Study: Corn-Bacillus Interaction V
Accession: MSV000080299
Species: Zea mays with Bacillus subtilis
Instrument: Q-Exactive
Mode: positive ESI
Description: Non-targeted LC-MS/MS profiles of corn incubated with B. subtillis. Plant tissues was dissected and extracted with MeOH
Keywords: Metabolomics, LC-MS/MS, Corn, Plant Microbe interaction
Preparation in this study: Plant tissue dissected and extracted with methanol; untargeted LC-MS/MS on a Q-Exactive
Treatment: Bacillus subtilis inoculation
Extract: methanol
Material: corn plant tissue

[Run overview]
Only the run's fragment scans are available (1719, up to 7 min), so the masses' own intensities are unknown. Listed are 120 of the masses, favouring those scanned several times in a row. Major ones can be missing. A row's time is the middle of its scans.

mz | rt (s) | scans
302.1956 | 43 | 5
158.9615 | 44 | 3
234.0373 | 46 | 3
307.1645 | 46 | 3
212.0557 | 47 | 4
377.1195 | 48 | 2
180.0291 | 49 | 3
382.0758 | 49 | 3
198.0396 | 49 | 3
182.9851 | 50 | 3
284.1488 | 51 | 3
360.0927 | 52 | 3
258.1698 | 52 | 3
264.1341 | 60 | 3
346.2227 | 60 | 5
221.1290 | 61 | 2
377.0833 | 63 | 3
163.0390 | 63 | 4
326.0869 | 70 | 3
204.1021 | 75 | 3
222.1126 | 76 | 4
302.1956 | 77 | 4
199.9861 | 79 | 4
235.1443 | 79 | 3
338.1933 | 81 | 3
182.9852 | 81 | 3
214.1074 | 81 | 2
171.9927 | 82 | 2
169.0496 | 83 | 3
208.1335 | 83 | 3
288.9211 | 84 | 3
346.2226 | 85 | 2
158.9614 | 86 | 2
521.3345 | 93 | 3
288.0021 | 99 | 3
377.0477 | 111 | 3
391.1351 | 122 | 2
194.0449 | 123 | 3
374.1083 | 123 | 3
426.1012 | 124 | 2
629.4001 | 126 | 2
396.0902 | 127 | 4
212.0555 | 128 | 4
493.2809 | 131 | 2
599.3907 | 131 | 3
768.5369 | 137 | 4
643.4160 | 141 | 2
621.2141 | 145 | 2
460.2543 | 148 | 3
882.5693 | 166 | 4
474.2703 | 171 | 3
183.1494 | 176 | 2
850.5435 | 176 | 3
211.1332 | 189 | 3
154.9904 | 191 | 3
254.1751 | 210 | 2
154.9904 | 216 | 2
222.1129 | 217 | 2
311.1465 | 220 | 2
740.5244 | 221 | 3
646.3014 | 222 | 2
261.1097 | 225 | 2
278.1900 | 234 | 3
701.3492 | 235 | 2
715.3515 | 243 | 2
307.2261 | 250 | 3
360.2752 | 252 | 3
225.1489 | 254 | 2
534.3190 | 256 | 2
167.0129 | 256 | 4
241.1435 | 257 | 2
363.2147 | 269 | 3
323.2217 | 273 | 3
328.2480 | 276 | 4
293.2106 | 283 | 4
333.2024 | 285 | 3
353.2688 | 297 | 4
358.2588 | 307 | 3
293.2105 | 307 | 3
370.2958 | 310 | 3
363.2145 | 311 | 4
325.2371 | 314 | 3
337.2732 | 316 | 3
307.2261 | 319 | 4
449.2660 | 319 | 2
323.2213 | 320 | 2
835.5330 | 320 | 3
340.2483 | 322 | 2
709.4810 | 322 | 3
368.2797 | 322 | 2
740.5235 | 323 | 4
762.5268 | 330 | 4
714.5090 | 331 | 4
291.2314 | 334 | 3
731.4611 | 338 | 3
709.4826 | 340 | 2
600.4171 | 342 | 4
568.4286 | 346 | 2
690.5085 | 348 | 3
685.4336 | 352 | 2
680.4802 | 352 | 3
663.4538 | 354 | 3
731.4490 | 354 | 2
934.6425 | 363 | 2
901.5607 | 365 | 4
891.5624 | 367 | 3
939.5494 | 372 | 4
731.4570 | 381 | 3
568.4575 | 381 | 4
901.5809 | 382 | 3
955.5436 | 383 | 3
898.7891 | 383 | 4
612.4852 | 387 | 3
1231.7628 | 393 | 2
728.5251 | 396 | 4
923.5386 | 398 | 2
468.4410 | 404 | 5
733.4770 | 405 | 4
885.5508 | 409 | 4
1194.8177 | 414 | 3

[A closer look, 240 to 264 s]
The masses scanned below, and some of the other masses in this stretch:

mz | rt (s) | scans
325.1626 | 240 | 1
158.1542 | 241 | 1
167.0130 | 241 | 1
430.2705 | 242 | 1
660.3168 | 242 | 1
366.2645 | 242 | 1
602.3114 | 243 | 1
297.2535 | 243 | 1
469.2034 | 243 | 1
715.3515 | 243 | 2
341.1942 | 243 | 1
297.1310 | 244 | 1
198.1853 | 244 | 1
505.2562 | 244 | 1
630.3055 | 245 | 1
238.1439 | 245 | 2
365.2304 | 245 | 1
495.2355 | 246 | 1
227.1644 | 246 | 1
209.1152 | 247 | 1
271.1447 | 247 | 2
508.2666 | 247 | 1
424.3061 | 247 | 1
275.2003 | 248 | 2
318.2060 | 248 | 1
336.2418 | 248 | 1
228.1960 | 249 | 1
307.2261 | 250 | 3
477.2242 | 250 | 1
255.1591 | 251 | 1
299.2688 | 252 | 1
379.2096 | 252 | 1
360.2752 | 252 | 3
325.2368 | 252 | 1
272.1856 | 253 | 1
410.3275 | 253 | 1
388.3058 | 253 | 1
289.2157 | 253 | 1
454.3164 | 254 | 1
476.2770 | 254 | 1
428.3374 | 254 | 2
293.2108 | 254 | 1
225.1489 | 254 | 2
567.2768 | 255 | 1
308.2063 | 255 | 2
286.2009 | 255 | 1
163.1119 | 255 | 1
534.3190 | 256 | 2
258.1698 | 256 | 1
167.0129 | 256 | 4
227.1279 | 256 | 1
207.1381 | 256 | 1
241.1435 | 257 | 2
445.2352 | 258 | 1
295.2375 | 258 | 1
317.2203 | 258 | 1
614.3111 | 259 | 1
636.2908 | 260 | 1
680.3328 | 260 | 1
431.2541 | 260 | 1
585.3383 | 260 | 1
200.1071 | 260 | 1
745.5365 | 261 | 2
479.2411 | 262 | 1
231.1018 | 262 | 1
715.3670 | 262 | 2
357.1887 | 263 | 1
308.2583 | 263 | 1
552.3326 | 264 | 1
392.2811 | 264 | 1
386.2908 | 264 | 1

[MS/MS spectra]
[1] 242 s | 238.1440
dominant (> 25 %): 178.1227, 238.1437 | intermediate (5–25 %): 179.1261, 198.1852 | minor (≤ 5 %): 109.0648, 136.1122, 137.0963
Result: Likely formula C13H19NO3 ([M+H]+, ion C13H20NO3+). Confidence 0.77.
Assigned peaks: m/z 238.1437 precursor | m/z 178.1227 C11H16NO+ (loss of C2H4O2) | m/z 136.1122 C9H14N+ (loss of C4H6O3) | m/z 109.0648 C7H9O+ (loss of C6H11NO2)

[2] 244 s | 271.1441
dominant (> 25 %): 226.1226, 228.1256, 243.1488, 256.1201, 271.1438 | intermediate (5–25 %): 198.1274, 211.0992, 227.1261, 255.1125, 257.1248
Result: Likely formula C16H18N2O2 ([M+H]+, ion C16H19N2O2+). Confidence 0.91.
Assigned peaks: m/z 271.1438 precursor | m/z 256.1201 C15H16N2O2+• | m/z 255.1125 C15H15N2O2+ (loss of CH4) | m/z 243.1488 C15H19N2O+ (loss of CO) | m/z 228.1256 C14H16N2O+• | m/z 226.1226 C15H16NO+ (loss of CH3NO) | m/z 211.0992 C14H13NO+• | m/z 198.1274 C14H16N+ (loss of C2H3NO2)

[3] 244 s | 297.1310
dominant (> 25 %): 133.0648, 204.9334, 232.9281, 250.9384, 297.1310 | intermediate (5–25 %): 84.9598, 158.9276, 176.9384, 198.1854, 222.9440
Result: Reads as inorganic or metal-containing ion. A better scan would help confirm this. Confidence 0.78.

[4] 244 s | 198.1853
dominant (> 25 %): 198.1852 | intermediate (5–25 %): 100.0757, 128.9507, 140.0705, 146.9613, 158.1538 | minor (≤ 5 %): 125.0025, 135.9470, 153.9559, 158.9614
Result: Tentative composition C12H24NO+. This spectrum alone may not be enough to confirm it.

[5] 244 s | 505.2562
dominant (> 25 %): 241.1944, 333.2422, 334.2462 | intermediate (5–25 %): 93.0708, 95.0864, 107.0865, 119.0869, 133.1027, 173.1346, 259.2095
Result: Probably LPG 18:4, C24H41O9P, as [M+H]+. A better scan would help confirm this. Confidence 0.78.
Assigned peaks: m/z 333.2422 C21H33O3+ (loss of C3H9O6P) | m/z 241.1944 C18H25+ | m/z 107.0865 C8H11+ | m/z 95.0864 C7H11+ | m/z 93.0708 C7H9+

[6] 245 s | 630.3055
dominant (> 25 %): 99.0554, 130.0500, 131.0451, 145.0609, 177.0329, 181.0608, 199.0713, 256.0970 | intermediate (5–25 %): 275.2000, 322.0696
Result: Tentative composition C29H48N3O10S+. Confidence 0.63.
Assigned peaks: m/z 275.2000 C18H27O2+ | m/z 199.0713 C8H11N2O4+ | m/z 181.0608 C8H9N2O3+ | m/z 145.0609 C5H9N2O3+ | m/z 131.0451 C4H7N2O3+ | m/z 130.0500 C5H8NO3+ | m/z 99.0554 C4H7N2O+

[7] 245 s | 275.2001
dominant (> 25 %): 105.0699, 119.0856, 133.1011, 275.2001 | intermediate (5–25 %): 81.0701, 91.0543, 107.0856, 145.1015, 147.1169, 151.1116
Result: Composition C18H27O2+; not identified further. Confidence 1.00. Likely class: Fatty Acyls.
Assigned peaks: m/z 275.2001 precursor | m/z 151.1116 C10H15O+ (loss of C8H12O) | m/z 147.1169 C11H15+ (loss of C7H12O2) | m/z 145.1015 C11H13+ (loss of C7H14O2) | m/z 133.1011 C10H13+ (loss of C8H14O2) | m/z 119.0856 C9H11+ (loss of C9H16O2) | m/z 107.0856 C8H11+ (loss of C10H16O2) | m/z 105.0699 C8H9+ (loss of C10H18O2) | m/z 91.0543 C7H7+ (loss of C11H20O2) | m/z 81.0701 C6H9+ (loss of C12H18O2)

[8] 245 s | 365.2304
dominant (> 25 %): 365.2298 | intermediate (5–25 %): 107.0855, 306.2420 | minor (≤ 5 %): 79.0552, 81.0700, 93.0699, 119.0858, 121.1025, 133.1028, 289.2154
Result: By mass alone: 119.0858 C9H11+, 107.0855 C8H11+, 93.0699 C7H9+, 81.0700 C6H9+. No confident formula. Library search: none.

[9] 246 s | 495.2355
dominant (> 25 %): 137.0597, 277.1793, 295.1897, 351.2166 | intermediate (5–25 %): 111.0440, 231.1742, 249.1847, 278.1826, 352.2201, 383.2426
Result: By mass alone: 111.0440 C6H7O2+. No confident formula. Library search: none.

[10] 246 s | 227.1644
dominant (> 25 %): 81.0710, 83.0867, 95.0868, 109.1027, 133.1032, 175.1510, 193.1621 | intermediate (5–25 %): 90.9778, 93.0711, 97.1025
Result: Composition C13H23O3+; not identified further. A better scan would help confirm this. Much of the strong signal is not assigned to this ion.

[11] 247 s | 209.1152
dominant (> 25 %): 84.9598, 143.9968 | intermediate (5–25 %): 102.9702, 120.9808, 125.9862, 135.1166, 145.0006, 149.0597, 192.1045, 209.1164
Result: Tentative composition C10H18NaO3+. This spectrum alone may not be enough to confirm it. Much of the strong signal is not assigned to this ion.

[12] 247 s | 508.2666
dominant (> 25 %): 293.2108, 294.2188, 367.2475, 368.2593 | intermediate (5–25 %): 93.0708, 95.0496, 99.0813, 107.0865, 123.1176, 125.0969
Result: Mass differences fit C2H8NO4P to 367.2475. By mass alone: 125.0969 C8H13O+, 95.0496 C6H7O+. No confident formula. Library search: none.

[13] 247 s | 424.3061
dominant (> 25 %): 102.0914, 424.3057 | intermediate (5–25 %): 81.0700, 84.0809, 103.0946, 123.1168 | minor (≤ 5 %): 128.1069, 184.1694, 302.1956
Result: Composition C24H42NO5+; not identified further. Confidence 0.99.
Assigned peaks: m/z 424.3057 precursor | m/z 302.1956 C15H28NO5+ (loss of C9H14) | m/z 128.1069 C7H14NO+ | m/z 102.0914 C5H12NO+ | m/z 84.0809 C5H10N+ | m/z 81.0700 C6H9+

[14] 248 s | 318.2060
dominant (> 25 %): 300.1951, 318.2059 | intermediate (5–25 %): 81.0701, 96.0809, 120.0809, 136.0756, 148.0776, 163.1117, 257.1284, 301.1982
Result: Composition C19H28NO3+; not identified further. Confidence 1.00.
Assigned peaks: m/z 318.2059 precursor | m/z 300.1951 C19H26NO2+ (loss of H2O) | m/z 163.1117 C11H15O+ (loss of C8H13NO2) | m/z 136.0756 C8H10NO+ (loss of C11H18O2) | m/z 120.0809 C8H10N+ (loss of C11H18O3) | m/z 96.0809 C6H10N+ | m/z 81.0701 C6H9+

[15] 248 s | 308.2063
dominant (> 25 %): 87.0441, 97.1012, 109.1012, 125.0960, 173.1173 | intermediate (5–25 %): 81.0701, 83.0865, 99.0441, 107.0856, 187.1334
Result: Formula candidates: C14H30NO6+, score 0.54. The first would be C14H26O6 as [M+NH4]+. Under C14H30NO6+: peaks explained: 187.1334 C10H19O3+, 173.1173 C9H17O3+, 125.0960 C8H13O+, 109.1012 C8H13+, 107.0856 C8H11+, 99.0441 C5H7O2+, 97.1012 C7H13+, 87.0441 C4H7O2+, 83.0865 C6H11+, 81.0701 C6H9+. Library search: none.

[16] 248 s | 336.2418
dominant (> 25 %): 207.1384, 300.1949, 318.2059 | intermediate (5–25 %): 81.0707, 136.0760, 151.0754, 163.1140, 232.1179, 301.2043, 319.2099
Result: Mass differences fit H2O + NH3 to 301.2043. By mass alone: 136.0760 C8H10NO+. Commonly read as 136.0760 (tyrosine immonium), though other structures fit. No confident formula. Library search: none.

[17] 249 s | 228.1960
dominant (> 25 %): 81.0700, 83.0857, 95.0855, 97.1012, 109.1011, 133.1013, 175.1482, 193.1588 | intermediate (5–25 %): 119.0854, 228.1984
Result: Composition C13H26NO2+; not identified further. Confidence 1.00. Likely class: Fatty Acyls.
Assigned peaks: m/z 228.1984 precursor | m/z 193.1588 C13H21O+ (loss of H2O + NH3) | m/z 175.1482 C13H19+ (loss of 2 H2O + NH3) | m/z 133.1013 C10H13+ | m/z 119.0854 C9H11+ | m/z 109.1011 C8H13+ (loss of C5H13NO2) | m/z 97.1012 C7H13+ (loss of C6H13NO2) | m/z 95.0855 C7H11+ (loss of C6H15NO2) | m/z 83.0857 C6H11+ (loss of C7H15NO2) | m/z 81.0700 C6H9+ (loss of C7H17NO2)

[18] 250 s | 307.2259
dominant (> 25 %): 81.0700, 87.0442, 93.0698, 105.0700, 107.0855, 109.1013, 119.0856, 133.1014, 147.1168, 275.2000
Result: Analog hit: FA 18:2;O3 | [M+H-2H2O]+ | delta +14.0157 | +CH2. Ion formula C19H31O3+. The scaffold is a hypothesis.
Assigned peaks: m/z 275.2000 C18H27O2+ (loss of CH4O) | m/z 147.1168 C11H15+ (loss of C8H16O3) | m/z 133.1014 C10H13+ (loss of C9H18O3) | m/z 119.0856 C9H11+ (loss of C10H20O3) | m/z 109.1013 C8H13+ (loss of C11H18O3) | m/z 107.0855 C8H11+ | m/z 105.0700 C8H9+ | m/z 93.0698 C7H9+ | m/z 81.0700 C6H9+

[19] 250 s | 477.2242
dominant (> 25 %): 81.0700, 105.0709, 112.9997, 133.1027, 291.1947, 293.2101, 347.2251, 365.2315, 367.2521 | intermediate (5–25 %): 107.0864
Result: Tentative composition C24H33N2O8+. This spectrum alone may not be enough to confirm it. Confidence 0.68.
Assigned peaks: m/z 365.2315 C21H33O5+ (loss of C3N2O3) | m/z 293.2101 C18H29O3+ (loss of C6H4N2O5) | m/z 291.1947 C18H27O3+ (loss of C6H6N2O5) | m/z 107.0864 C8H11+ | m/z 105.0709 C8H9+ | m/z 81.0700 C6H9+

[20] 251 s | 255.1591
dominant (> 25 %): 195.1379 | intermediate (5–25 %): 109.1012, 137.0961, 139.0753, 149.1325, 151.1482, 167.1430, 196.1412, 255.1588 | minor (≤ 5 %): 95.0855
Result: Likely formula C14H22O4 ([M+H]+, ion C14H23O4+). Confidence 0.90.
Assigned peaks: m/z 255.1588 precursor | m/z 195.1379 C12H19O2+ (loss of C2H4O2) | m/z 167.1430 C11H19O+ (loss of C3H4O3) | m/z 151.1482 C11H19+ (loss of C3H4O4) | m/z 149.1325 C11H17+ (loss of C3H6O4) | m/z 139.0753 C8H11O2+ (loss of C6H12O2) | m/z 137.0961 C9H13O+ (loss of C5H10O3) | m/z 109.1012 C8H13+ (loss of C6H10O4) | m/z 95.0855 C7H11+ (loss of C7H12O4)

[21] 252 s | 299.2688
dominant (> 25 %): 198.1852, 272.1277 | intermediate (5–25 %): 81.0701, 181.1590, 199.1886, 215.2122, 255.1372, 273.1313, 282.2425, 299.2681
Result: Likely formula C17H34N2O2 ([M+H]+, ion C17H35N2O2+). Confidence 0.80.
Assigned peaks: m/z 299.2681 precursor | m/z 282.2425 C17H32NO2+ (loss of NH3) | m/z 215.2122 C12H27N2O+ (loss of C5H8O) | m/z 198.1852 C12H24NO+ (loss of C5H11NO) | m/z 181.1590 C12H21O+ (loss of C5H14N2O) | m/z 81.0701 C6H9+

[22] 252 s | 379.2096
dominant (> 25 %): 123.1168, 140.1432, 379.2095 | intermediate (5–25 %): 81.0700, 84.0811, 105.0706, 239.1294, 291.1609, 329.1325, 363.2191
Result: By mass alone: 140.1432 C9H18N+, 105.0706 C8H9+, 84.0811 C5H10N+, 81.0700 C6H9+. Commonly read as 84.0811 (lysine or pipecolate immonium), though other structures fit. No confident formula. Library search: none.

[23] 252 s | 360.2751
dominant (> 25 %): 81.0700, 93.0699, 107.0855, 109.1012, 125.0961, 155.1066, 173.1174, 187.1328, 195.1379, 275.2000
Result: Likely formula C19H34O5 ([M+NH4]+, ion C19H38NO5+). Confidence 0.90.
Assigned peaks: m/z 275.2000 C18H27O2+ | m/z 195.1379 C12H19O2+ | m/z 187.1328 C10H19O3+ (loss of C9H19NO2) | m/z 173.1174 C9H17O3+ (loss of C10H21NO2) | m/z 155.1066 C9H15O2+ | m/z 125.0961 C8H13O+ | m/z 109.1012 C8H13+ | m/z 107.0855 C8H11+ | m/z 93.0699 C7H9+ | m/z 81.0700 C6H9+

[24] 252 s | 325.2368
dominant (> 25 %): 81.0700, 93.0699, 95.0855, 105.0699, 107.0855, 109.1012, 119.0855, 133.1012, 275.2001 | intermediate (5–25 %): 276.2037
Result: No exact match. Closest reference: FA 18:2;O3 ([M+H-H2O]+ 311.2217), shifted by +14.0157 (+CH2). That gives C19H33O4+. Reads as one more CH2 (methylated form or homolog). The link is tentative.
Assigned peaks: m/z 275.2001 C18H27O2+ | m/z 133.1012 C10H13+ (loss of C9H20O4) | m/z 119.0855 C9H11+ | m/z 109.1012 C8H13+ | m/z 107.0855 C8H11+ | m/z 105.0699 C8H9+ | m/z 95.0855 C7H11+ | m/z 93.0699 C7H9+ | m/z 81.0700 C6H9+

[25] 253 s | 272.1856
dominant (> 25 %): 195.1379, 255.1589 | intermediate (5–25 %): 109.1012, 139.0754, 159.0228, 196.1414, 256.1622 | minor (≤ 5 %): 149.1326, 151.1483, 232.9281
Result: Comes out with scan 20, and together they fit one molecule, C14H22O4, as [M+H]+ there and [M+NH4]+ here. That would make the ion C14H26NO4+.
Structure candidates for C14H22O4 [M+NH4]+, most likely first: CCC1(C(C)C)OC(=O)C(=C(C)OC(C)=O)C1C (17%) | CC(C)(C)CC(C)(C)C1=CC(=O)OC1CC(=O)O (6%) | CCC1(CC)OC(=O)C(=C(C)OC(C)=O)C1(C)C (5%) | something else (72%)
Assigned peaks: m/z 255.1589 C14H23O4+ (loss of NH3) | m/z 195.1379 C12H19O2+ (loss of C2H7NO2) | m/z 151.1483 C11H19+ (loss of C3H7NO4) | m/z 149.1326 C11H17+ (loss of C3H9NO4) | m/z 139.0754 C8H11O2+ (loss of C6H15NO2) | m/z 109.1012 C8H13+ (loss of C6H13NO4)

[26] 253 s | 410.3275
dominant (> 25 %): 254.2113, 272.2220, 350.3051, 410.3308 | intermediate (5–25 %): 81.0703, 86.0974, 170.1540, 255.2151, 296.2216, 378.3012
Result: Mass differences fit CH4O to 378.3012, C2H4O2 to 350.3051. By mass alone: 170.1540 C10H20NO+, 81.0703 C6H9+. Formula candidates: C24H44NO4+, score 0.45. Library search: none.

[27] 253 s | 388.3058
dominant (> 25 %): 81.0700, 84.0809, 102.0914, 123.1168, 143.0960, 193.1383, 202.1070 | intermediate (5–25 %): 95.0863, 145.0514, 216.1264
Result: Composition C21H42NO5+; not identified further. Confidence 0.93.
Assigned peaks: m/z 202.1070 C9H16NO4+ (loss of C12H26O) | m/z 102.0914 C5H12NO+ | m/z 95.0863 C7H11+ | m/z 84.0809 C5H10N+ | m/z 81.0700 C6H9+

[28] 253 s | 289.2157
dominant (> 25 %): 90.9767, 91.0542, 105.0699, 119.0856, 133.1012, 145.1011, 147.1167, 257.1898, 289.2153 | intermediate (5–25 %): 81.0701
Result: Composition C19H29O2+; not identified further. Confidence 1.00.
Assigned peaks: m/z 289.2153 precursor | m/z 257.1898 C18H25O+ (loss of CH4O) | m/z 147.1167 C11H15+ (loss of C8H14O2) | m/z 145.1011 C11H13+ (loss of C8H16O2) | m/z 133.1012 C10H13+ (loss of C9H16O2) | m/z 119.0856 C9H11+ (loss of C10H18O2) | m/z 105.0699 C8H9+ (loss of C11H20O2) | m/z 91.0542 C7H7+ (loss of C12H22O2) | m/z 81.0701 C6H9+

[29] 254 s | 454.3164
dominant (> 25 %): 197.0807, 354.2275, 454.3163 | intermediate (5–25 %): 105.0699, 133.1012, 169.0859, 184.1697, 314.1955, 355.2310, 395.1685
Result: Formula candidates: C25H44NO6+, score 0.54. Under C25H44NO6+: assigned product ions: 354.2275 C19H32NO5+, 314.1955 C16H28NO5+, 197.0807 C10H13O4+, 184.1697 C11H22NO+, 169.0859 C9H13O3+, 133.1012 C10H13+, 105.0699 C8H9+. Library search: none.

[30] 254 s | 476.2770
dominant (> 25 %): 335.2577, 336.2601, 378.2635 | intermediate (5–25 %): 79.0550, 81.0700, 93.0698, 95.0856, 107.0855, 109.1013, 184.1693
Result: [M+H]+ of LPE 18:3, C23H42NO7P (rule-based lipid annotation).
Assigned peaks: m/z 378.2635 C22H36NO4+ | m/z 335.2577 C21H35O3+ (loss of C2H8NO4P) | m/z 184.1693 C11H22NO+ | m/z 109.1013 C8H13+ | m/z 107.0855 C8H11+ | m/z 95.0856 C7H11+ | m/z 93.0698 C7H9+ | m/z 81.0700 C6H9+ | m/z 79.0550 C6H7+

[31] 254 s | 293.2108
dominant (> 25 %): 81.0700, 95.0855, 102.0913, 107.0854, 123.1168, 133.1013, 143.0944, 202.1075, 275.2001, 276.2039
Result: Mass differences fit H2O to 275.2001. By mass alone: 133.1013 C10H13+, 107.0854 C8H11+, 102.0913 C5H12NO+, 95.0855 C7H11+, 81.0700 C6H9+. No confident formula. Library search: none.

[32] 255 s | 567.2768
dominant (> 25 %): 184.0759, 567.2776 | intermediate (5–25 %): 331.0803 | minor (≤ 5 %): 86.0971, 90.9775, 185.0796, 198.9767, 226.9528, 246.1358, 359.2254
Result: By mass alone: 86.0971 C5H12N+. No confident formula. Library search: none.

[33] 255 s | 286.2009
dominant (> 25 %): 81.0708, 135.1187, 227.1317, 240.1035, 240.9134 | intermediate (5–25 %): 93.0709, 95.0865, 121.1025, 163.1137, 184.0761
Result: Tentative composition C15H28NO4+. Much of the strong signal is not assigned to this ion.

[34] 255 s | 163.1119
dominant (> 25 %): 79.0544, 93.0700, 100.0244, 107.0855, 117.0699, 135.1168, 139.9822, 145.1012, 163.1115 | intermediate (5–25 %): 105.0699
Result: Composition C11H15O+; not identified further. Confidence 0.98.
Assigned peaks: m/z 163.1115 precursor | m/z 145.1012 C11H13+ (loss of H2O) | m/z 135.1168 C10H15+ (loss of CO) | m/z 117.0699 C9H9+ (loss of C2H6O) | m/z 107.0855 C8H11+ (loss of C3H4O) | m/z 105.0699 C8H9+ (loss of C3H6O) | m/z 93.0700 C7H9+ (loss of C4H6O) | m/z 79.0544 C6H7+ (loss of C5H8O)

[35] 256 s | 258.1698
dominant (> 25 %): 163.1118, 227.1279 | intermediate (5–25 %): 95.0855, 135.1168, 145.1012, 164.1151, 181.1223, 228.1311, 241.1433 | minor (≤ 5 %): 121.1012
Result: Likely formula C13H20O4 ([M+NH4]+, ion C13H24NO4+). Confidence 0.99.
Assigned peaks: m/z 241.1433 C13H21O4+ (loss of NH3) | m/z 227.1279 C12H19O4+ (loss of CH5N) | m/z 181.1223 C11H17O2+ (loss of C2H7NO2) | m/z 163.1118 C11H15O+ | m/z 145.1012 C11H13+ | m/z 135.1168 C10H15+ (loss of C3H9NO4) | m/z 121.1012 C9H13+ (loss of C4H11NO4) | m/z 95.0855 C7H11+ (loss of C6H13NO4)

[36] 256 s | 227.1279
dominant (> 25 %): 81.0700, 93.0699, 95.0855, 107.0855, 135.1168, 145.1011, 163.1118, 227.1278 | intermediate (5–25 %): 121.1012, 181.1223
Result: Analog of Dodecanedioic acid (O=C(O)CCCCCCCCCCC(=O)O); mass difference -4.0313, -H4. Ion C12H19O4+, neutral C12H18O4. The link is tentative.
Assigned peaks: m/z 227.1278 precursor | m/z 181.1223 C11H17O2+ (loss of CH2O2) | m/z 163.1118 C11H15O+ (loss of CH2O2 + H2O) | m/z 145.1011 C11H13+ | m/z 135.1168 C10H15+ (loss of C2H4O4) | m/z 121.1012 C9H13+ (loss of C3H6O4) | m/z 107.0855 C8H11+ (loss of C4H8O4) | m/z 95.0855 C7H11+ (loss of C5H8O4) | m/z 93.0699 C7H9+ (loss of C5H10O4) | m/z 81.0700 C6H9+ (loss of C6H10O4)

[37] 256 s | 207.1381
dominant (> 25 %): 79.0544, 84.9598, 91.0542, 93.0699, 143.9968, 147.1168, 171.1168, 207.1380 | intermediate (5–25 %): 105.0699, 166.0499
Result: Composition C13H19O2+; not identified further. Confidence 1.00.
Assigned peaks: m/z 207.1380 precursor | m/z 171.1168 C13H15+ (loss of 2 H2O) | m/z 147.1168 C11H15+ (loss of C2H4O2) | m/z 105.0699 C8H9+ (loss of C5H10O2) | m/z 93.0699 C7H9+ (loss of C6H10O2) | m/z 91.0542 C7H7+ (loss of C6H12O2) | m/z 79.0544 C6H7+ (loss of C7H12O2)

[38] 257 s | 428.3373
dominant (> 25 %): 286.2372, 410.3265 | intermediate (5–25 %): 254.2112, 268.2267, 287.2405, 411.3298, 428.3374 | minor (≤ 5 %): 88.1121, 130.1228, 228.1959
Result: Tentative composition C24H46NO5+. Confidence 0.51.
Assigned peaks: m/z 428.3374 precursor | m/z 410.3265 C24H44NO4+ (loss of H2O) | m/z 286.2372 C16H32NO3+ (loss of C8H14O2) | m/z 268.2267 C16H30NO2+ (loss of C8H16O3) | m/z 254.2112 C15H28NO2+ (loss of C9H18O3) | m/z 228.1959 C13H26NO2+ | m/z 88.1121 C5H14N+

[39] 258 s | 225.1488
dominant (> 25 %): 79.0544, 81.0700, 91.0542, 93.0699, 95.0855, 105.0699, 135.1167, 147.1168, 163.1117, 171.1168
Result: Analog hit: Brassylic acid | O=C(O)CCCCCCCCCCCC(=O)O | [M+H-H2O]+ | delta -2.0157 | -H2. That gives C13H21O3+. The formula is firmer than the structure.
Assigned peaks: m/z 171.1168 C13H15+ (loss of 3 H2O) | m/z 147.1168 C11H15+ (loss of C2H6O3) | m/z 135.1167 C10H15+ (loss of C3H6O3) | m/z 105.0699 C8H9+ (loss of C5H12O3) | m/z 95.0855 C7H11+ (loss of C6H10O3) | m/z 93.0699 C7H9+ (loss of C6H12O3) | m/z 91.0542 C7H7+ (loss of C6H14O3) | m/z 81.0700 C6H9+ (loss of C7H12O3) | m/z 79.0544 C6H7+ (loss of C7H14O3)

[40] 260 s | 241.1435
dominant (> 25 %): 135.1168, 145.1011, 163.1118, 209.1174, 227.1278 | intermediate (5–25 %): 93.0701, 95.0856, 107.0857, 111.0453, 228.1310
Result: Comes out with scan 35, and together they fit one molecule, C13H20O4, as [M+NH4]+ there and [M+H]+ here. So this ion is probably C13H21O4+.
Assigned peaks: m/z 227.1278 C12H19O4+ (loss of CH2) | m/z 209.1174 C12H17O3+ (loss of CH4O) | m/z 163.1118 C11H15O+ (loss of C2H6O3) | m/z 145.1011 C11H13+ | m/z 135.1168 C10H15+ (loss of C3H6O4) | m/z 107.0857 C8H11+ (loss of C5H10O4) | m/z 95.0856 C7H11+ (loss of C6H10O4) | m/z 93.0701 C7H9+ (loss of C6H12O4)

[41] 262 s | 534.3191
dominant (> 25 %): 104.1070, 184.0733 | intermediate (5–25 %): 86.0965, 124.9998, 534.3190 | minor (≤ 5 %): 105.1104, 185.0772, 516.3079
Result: Probably PC 18:2, C26H48NO8P, as [M+H]+. Confidence 0.88.
Assigned peaks: m/z 534.3190 precursor | m/z 184.0733 C5H15NO4P+ | m/z 124.9998 C2H6O4P+ | m/z 104.1070 C5H14NO+ | m/z 86.0965 C5H12N+

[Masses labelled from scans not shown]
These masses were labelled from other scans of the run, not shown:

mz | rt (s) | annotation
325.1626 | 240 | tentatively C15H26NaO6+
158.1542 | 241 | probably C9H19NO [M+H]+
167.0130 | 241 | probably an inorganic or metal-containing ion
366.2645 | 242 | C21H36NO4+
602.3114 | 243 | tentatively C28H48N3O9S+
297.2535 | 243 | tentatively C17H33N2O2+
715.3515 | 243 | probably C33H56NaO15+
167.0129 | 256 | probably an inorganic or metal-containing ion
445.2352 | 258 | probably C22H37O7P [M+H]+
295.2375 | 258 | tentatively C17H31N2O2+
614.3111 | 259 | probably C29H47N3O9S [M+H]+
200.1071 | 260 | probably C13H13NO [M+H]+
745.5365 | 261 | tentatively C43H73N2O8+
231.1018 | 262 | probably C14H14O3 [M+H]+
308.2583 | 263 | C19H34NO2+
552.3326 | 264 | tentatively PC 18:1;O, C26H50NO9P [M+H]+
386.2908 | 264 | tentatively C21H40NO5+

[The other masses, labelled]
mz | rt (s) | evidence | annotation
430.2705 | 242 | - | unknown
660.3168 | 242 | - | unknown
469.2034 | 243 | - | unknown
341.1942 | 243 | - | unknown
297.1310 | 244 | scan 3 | probably an inorganic or metal-containing ion
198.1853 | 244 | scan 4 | tentatively C12H24NO+
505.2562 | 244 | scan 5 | likely LPG 18:4, C24H41O9P [M+H]+
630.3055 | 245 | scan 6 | tentatively C29H48N3O10S+
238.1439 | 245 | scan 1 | probably C13H19NO3 [M+H]+
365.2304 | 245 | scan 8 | unknown
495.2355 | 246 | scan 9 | unknown
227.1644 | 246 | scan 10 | probably C13H23O3+ (the spectrum may be mixed)
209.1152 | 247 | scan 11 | tentatively C10H18NaO3+ (the spectrum may be mixed)
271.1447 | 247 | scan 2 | probably C16H18N2O2 [M+H]+
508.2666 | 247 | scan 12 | unknown
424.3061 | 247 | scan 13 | C24H42NO5+
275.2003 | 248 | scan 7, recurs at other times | C18H27O2+ (perhaps background, or a peak's tail)
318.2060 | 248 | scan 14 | C19H28NO3+
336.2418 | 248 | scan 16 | unknown
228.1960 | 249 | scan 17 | C13H26NO2+
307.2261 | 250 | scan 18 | C19H31O3+
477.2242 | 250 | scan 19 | tentatively C24H33N2O8+
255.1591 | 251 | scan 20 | probably C14H22O4 [M+H]+
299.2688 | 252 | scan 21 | probably C17H34N2O2 [M+H]+
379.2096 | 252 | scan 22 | unknown
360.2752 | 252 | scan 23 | probably C19H34O5 [M+NH4]+
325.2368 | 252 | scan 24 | C19H33O4+
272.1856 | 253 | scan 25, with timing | probably [M+NH4]+ of the molecule that gives 255.1591 (C14H22O4)
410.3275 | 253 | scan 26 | unknown
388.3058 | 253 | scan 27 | C21H42NO5+
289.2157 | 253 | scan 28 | C19H29O2+
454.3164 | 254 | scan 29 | unknown
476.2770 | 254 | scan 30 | LPE 18:3, C23H42NO7P [M+H]+
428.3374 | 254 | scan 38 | tentatively C24H46NO5+
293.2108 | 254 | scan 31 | unknown
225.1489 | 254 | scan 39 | C13H21O3+
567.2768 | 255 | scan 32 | unknown
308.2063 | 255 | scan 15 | unknown
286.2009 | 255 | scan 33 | tentatively C15H28NO4+ (the spectrum may be mixed)
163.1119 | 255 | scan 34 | C11H15O+
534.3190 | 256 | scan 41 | likely PC 18:2, C26H48NO8P [M+H]+
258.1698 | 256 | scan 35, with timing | probably [M+NH4]+ of the molecule that gives 241.1435 (C13H20O4)
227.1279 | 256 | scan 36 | C12H19O4+
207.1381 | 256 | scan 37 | C13H19O2+
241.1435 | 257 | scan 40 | probably C13H20O4 [M+H]+
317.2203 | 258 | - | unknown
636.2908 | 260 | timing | probably [M+Na]+ of the molecule that gives 614.3111 (C29H47N3O9S)
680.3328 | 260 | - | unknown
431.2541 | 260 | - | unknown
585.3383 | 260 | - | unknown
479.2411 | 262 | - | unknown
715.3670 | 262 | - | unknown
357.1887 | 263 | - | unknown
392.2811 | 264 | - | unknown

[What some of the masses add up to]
- At 251 s, 2 masses probably come from one molecule, C14H22O4: 255.1591 [M+H]+ and 272.1856 [M+NH4]+.
- At 257 s, 2 masses probably come from one molecule, C13H20O4: 241.1435 [M+H]+ and 258.1698 [M+NH4]+.
- At 259 s, 2 masses probably come from one molecule, C29H47N3O9S: 614.3111 [M+H]+ and 636.2908 [M+Na]+.